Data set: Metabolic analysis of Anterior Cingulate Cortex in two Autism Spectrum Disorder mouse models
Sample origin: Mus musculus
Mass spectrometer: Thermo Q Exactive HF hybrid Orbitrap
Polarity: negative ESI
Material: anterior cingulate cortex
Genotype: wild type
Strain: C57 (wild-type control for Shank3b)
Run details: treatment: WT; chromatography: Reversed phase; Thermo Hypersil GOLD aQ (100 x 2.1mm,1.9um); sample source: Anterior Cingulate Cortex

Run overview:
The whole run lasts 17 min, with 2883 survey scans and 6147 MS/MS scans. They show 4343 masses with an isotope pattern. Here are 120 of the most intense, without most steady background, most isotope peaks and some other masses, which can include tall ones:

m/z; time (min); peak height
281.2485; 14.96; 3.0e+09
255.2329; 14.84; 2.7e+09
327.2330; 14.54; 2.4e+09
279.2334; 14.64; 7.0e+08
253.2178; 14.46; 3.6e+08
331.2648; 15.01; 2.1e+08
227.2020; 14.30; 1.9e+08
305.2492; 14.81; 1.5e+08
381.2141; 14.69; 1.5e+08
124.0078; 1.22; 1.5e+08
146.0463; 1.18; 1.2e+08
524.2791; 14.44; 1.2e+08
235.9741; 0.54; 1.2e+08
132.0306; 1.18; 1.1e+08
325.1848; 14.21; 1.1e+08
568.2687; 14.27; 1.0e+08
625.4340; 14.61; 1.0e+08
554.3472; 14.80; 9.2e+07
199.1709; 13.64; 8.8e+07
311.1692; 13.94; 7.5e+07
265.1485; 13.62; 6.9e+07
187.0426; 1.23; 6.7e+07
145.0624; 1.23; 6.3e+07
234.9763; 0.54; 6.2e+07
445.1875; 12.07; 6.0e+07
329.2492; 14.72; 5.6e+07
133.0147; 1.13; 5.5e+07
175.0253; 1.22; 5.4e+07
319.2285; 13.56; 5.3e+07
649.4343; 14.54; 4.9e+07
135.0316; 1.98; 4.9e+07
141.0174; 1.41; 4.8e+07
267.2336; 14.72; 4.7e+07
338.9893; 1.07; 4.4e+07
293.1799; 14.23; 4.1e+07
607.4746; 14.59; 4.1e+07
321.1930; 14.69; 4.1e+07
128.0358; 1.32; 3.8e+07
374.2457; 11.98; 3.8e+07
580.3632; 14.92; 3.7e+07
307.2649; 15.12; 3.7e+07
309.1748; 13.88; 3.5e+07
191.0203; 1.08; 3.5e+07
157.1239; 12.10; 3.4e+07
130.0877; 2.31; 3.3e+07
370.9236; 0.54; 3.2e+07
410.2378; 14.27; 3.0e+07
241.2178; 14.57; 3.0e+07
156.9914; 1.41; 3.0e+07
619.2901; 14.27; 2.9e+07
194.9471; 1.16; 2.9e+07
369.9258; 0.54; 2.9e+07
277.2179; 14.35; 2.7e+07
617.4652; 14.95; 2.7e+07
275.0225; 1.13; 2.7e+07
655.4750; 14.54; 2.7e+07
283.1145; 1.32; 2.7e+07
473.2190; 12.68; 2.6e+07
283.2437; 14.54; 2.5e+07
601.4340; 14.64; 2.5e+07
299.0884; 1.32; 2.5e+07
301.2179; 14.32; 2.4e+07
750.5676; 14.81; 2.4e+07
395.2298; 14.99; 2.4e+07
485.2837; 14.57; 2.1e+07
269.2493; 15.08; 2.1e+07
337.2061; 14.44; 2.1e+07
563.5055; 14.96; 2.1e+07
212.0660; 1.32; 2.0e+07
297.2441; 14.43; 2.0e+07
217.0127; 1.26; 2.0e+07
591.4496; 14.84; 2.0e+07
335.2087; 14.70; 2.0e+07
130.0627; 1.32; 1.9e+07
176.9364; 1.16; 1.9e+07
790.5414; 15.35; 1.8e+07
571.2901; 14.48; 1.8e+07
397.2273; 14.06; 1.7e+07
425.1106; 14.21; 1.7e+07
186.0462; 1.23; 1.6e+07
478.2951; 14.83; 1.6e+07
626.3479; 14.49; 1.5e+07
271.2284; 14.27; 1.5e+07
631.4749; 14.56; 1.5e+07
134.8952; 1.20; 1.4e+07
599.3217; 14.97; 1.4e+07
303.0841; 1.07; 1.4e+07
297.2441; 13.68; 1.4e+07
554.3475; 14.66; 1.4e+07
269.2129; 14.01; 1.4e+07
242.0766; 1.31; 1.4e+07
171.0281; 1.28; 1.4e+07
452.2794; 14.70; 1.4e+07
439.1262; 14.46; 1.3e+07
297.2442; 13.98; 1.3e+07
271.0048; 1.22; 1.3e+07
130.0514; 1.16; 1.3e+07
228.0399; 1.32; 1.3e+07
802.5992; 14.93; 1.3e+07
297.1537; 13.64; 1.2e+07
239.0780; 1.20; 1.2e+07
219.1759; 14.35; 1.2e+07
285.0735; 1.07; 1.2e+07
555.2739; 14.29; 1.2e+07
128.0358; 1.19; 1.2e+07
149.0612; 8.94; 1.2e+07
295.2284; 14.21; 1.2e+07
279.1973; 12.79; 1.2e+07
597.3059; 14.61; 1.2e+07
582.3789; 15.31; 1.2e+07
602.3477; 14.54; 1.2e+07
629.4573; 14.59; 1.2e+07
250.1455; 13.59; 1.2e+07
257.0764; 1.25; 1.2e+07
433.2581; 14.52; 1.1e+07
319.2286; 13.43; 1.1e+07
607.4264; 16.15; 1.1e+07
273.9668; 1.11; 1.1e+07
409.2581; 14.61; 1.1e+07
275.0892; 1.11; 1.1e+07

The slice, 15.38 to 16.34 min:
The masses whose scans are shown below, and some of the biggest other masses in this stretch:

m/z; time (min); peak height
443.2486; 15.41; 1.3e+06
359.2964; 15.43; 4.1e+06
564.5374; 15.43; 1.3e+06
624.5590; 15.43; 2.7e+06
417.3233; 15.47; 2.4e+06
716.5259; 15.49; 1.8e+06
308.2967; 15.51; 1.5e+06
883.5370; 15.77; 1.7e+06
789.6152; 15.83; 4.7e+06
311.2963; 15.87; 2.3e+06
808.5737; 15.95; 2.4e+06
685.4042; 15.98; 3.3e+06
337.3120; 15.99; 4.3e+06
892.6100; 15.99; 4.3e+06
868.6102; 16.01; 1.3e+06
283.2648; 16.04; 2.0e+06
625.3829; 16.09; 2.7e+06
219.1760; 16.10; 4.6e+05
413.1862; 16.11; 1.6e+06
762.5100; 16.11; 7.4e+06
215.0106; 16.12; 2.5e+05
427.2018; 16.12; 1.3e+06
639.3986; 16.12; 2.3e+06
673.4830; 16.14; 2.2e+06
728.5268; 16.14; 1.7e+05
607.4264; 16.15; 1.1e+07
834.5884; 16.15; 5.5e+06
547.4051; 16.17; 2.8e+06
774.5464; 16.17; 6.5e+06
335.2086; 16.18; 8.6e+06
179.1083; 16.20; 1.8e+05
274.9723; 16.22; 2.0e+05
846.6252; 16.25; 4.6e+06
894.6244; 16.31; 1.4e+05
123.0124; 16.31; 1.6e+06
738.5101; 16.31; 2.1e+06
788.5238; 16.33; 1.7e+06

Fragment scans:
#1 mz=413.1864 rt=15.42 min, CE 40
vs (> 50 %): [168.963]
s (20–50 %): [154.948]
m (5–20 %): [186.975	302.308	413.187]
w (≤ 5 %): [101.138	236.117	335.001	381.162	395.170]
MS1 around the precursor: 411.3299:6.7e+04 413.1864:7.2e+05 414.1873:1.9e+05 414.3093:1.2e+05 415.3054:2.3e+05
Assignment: Formula candidates: C17H33O9S-, score 0.11.

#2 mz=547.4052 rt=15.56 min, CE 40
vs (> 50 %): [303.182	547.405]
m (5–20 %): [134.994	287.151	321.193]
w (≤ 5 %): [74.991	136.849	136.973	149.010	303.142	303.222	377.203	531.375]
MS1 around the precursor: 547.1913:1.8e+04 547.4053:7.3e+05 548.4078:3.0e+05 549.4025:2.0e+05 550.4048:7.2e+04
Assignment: Formula candidates: C30H59O6S-, score 0.87. If right, neutral C30H60O6S, [M-H]-. Assuming C30H59O6S-: assigned ions: 303.182 C15H27O6-, 287.151 C14H23O6-, 134.994 C3H3O6-.

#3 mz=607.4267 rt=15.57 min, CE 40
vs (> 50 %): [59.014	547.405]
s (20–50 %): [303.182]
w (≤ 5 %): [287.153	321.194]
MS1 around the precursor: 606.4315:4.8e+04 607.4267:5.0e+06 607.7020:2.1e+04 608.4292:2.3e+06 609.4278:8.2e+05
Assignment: Assigned product ions: 547.405 C30H59O6S-, 321.194 C15H29O7-, 303.182 C15H27O6-, 59.014 C2H3O2-. Formula only (level 4): ion C32H63O8S-; adduct uncertain.

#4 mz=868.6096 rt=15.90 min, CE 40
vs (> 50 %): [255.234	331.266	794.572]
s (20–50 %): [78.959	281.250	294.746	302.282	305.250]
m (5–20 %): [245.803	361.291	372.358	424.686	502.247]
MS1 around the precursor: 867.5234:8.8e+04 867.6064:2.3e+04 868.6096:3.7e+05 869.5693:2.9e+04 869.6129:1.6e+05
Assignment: Assigned product ions: 794.572 C45H81NO8P-, 331.266 C22H35O2-, 255.234 C16H31O2-. Lipid: PC 16:0_22:4 (C46H84NO8P, [M+CH3COO]-).

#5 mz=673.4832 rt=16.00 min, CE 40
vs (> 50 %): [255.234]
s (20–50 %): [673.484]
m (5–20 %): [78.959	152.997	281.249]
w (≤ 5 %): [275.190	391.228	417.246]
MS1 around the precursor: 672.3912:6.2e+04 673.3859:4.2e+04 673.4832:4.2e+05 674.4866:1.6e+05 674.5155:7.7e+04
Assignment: Fragments: 391.228 C19H36O6P-, 281.249 C18H33O2-, 255.234 C16H31O2-, 152.997 C3H6O5P-, 78.959 O3P-. Ion formula C37H70O8P-; adduct and structure open. Confidence 0.99. Class: Glycerophospholipids.

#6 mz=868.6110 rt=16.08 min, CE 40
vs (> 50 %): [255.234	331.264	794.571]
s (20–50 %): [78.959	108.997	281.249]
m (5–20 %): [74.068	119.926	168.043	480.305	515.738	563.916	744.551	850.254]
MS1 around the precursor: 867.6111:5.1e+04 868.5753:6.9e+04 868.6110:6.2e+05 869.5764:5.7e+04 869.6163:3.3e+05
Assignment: Fragment formulas: 331.264 C22H35O2-, 255.234 C16H31O2-. Fragments are those of a phosphatidylcholine. Mass fits PC 16:0_22:4, C46H84NO8P, as [M+CH3COO]-.

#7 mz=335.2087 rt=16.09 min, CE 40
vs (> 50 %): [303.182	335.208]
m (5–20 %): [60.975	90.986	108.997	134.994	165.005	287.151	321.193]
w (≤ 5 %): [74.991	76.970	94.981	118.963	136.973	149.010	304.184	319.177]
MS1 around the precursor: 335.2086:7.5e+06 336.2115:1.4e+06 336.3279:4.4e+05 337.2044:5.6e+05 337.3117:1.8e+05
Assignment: Precursor loses CH4O to 303.182. Formula candidates: C16H31O7-, score 0.88. If right, neutral C16H32O7, [M-H]-. Assuming C16H31O7-: fragment formulas: 303.182 C15H27O6-, 287.151 C14H23O6-, 165.005 C4H5O7-, 134.994 C3H3O6-.

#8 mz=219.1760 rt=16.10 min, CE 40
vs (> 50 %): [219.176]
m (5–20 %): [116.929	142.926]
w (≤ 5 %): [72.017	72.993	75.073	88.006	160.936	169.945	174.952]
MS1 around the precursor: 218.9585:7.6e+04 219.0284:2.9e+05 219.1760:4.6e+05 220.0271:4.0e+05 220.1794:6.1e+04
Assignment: Ion formula C15H23O-; adduct and structure open. This scan alone may not settle the call.

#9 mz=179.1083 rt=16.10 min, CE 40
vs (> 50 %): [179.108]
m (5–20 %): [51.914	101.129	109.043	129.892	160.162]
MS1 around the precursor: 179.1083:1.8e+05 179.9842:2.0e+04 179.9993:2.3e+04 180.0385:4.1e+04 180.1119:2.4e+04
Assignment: Best ion formula, uncertain: C11H15O2-.

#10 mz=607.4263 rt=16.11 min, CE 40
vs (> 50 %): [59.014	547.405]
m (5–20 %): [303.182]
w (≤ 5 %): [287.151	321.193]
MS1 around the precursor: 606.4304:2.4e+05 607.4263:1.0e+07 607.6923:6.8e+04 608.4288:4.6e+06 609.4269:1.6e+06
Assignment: Precursor loses C2H4O2 to 547.405. Formula candidates: C32H63O8S-, score 0.19.

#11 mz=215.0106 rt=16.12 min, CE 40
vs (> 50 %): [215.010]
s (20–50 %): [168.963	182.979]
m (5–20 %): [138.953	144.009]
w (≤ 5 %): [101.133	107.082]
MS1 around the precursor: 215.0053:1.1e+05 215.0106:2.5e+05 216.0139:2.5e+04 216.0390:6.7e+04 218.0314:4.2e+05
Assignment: Reads as inorganic or metal-containing ion. Confidence 0.80.

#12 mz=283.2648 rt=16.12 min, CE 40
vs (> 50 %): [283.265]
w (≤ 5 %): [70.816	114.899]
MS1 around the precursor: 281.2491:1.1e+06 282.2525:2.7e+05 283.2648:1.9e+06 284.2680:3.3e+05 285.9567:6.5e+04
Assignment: Best ion formula, uncertain: C18H35O2-. This scan alone may not settle the call.

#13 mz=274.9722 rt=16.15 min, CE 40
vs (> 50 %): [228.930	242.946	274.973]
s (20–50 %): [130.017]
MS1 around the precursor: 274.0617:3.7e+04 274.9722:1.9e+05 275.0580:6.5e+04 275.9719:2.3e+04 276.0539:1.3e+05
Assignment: Reads as inorganic or metal-containing ion. Confidence 0.80.

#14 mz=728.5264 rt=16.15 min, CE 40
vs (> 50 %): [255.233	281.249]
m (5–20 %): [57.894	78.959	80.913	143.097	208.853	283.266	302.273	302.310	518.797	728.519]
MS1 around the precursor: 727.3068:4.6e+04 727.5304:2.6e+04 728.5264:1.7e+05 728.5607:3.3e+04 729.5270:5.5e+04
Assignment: Fragments: 281.249 C18H33O2-, 255.233 C16H31O2-. Best ion formula, uncertain: C40H75NO8P-. Confidence 0.72.
Possible structures for C40H76NO8P [M-H]- (probability): PE-NMe(18:2(9Z,12Z)/16:0), CCCCCC=CCC=CCCCCCCCC(=O)OCC(COP(=O)(O)OCCNC)OC(=O)CCCCCCCCCCCCCCC 0.11 | PE-NMe(16:0/18:2(9Z,12Z)), CCCCCC=CCC=CCCCCCCCC(=O)OC(COC(=O)CCCCCCCCCCCCCCC)COP(=O)(O)OCCNC 0.09 | other 0.80

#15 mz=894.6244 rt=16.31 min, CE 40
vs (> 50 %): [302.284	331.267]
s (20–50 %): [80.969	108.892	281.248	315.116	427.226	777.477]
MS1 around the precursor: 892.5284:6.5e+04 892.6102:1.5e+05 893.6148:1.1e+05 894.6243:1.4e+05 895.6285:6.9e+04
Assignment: Fragment formulas: 427.226 C22H36O6P-, 315.116 C18H20O3P-. Best ion formula, uncertain: C50H89NO10P-. Confidence 0.65.

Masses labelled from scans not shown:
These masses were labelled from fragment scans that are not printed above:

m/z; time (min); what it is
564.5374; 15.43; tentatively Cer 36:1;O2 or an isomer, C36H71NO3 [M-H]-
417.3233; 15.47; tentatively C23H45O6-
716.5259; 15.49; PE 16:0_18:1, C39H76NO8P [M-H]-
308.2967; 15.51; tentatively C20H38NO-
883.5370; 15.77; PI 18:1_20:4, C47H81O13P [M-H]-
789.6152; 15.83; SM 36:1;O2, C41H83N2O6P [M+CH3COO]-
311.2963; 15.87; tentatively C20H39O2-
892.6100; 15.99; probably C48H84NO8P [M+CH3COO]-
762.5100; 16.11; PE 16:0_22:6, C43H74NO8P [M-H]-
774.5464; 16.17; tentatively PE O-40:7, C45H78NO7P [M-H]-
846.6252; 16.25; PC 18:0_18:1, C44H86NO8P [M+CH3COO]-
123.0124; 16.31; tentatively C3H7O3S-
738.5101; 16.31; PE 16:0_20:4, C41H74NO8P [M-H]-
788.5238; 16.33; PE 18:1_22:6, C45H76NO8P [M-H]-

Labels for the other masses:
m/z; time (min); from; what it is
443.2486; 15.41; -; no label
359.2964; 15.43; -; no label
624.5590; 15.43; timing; probably [M+CH3COO]- of the molecule that gives 564.5374 (tentatively Cer 36:1;O2 or an isomer)
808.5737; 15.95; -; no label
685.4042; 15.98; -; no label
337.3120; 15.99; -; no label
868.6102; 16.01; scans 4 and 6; PC 16:0_22:4, C46H84NO8P [M+CH3COO]-
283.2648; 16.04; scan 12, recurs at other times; tentatively C18H35O2- (perhaps background, or a peak's tail)
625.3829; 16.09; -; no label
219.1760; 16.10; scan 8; probably C15H23O-
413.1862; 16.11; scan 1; no label
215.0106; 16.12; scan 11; probably an inorganic or metal-containing ion
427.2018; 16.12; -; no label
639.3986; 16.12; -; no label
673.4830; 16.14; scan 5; C37H70O8P-
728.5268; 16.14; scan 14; tentatively C40H75NO8P-
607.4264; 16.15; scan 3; C32H63O8S-
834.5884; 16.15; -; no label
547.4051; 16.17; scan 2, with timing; probably an in-source fragment of the molecule that gives 607.4264 (C32H63O8S-)
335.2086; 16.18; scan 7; no label
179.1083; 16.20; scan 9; tentatively C11H15O2-
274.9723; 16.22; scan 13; probably an inorganic or metal-containing ion
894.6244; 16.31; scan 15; tentatively C50H89NO10P-

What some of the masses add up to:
- At 15.43 min, 2 masses probably come from one molecule, tentatively Cer 36:1;O2 or an isomer (C36H71NO3): 564.5374 [M-H]- and 624.5590 [M+CH3COO]-.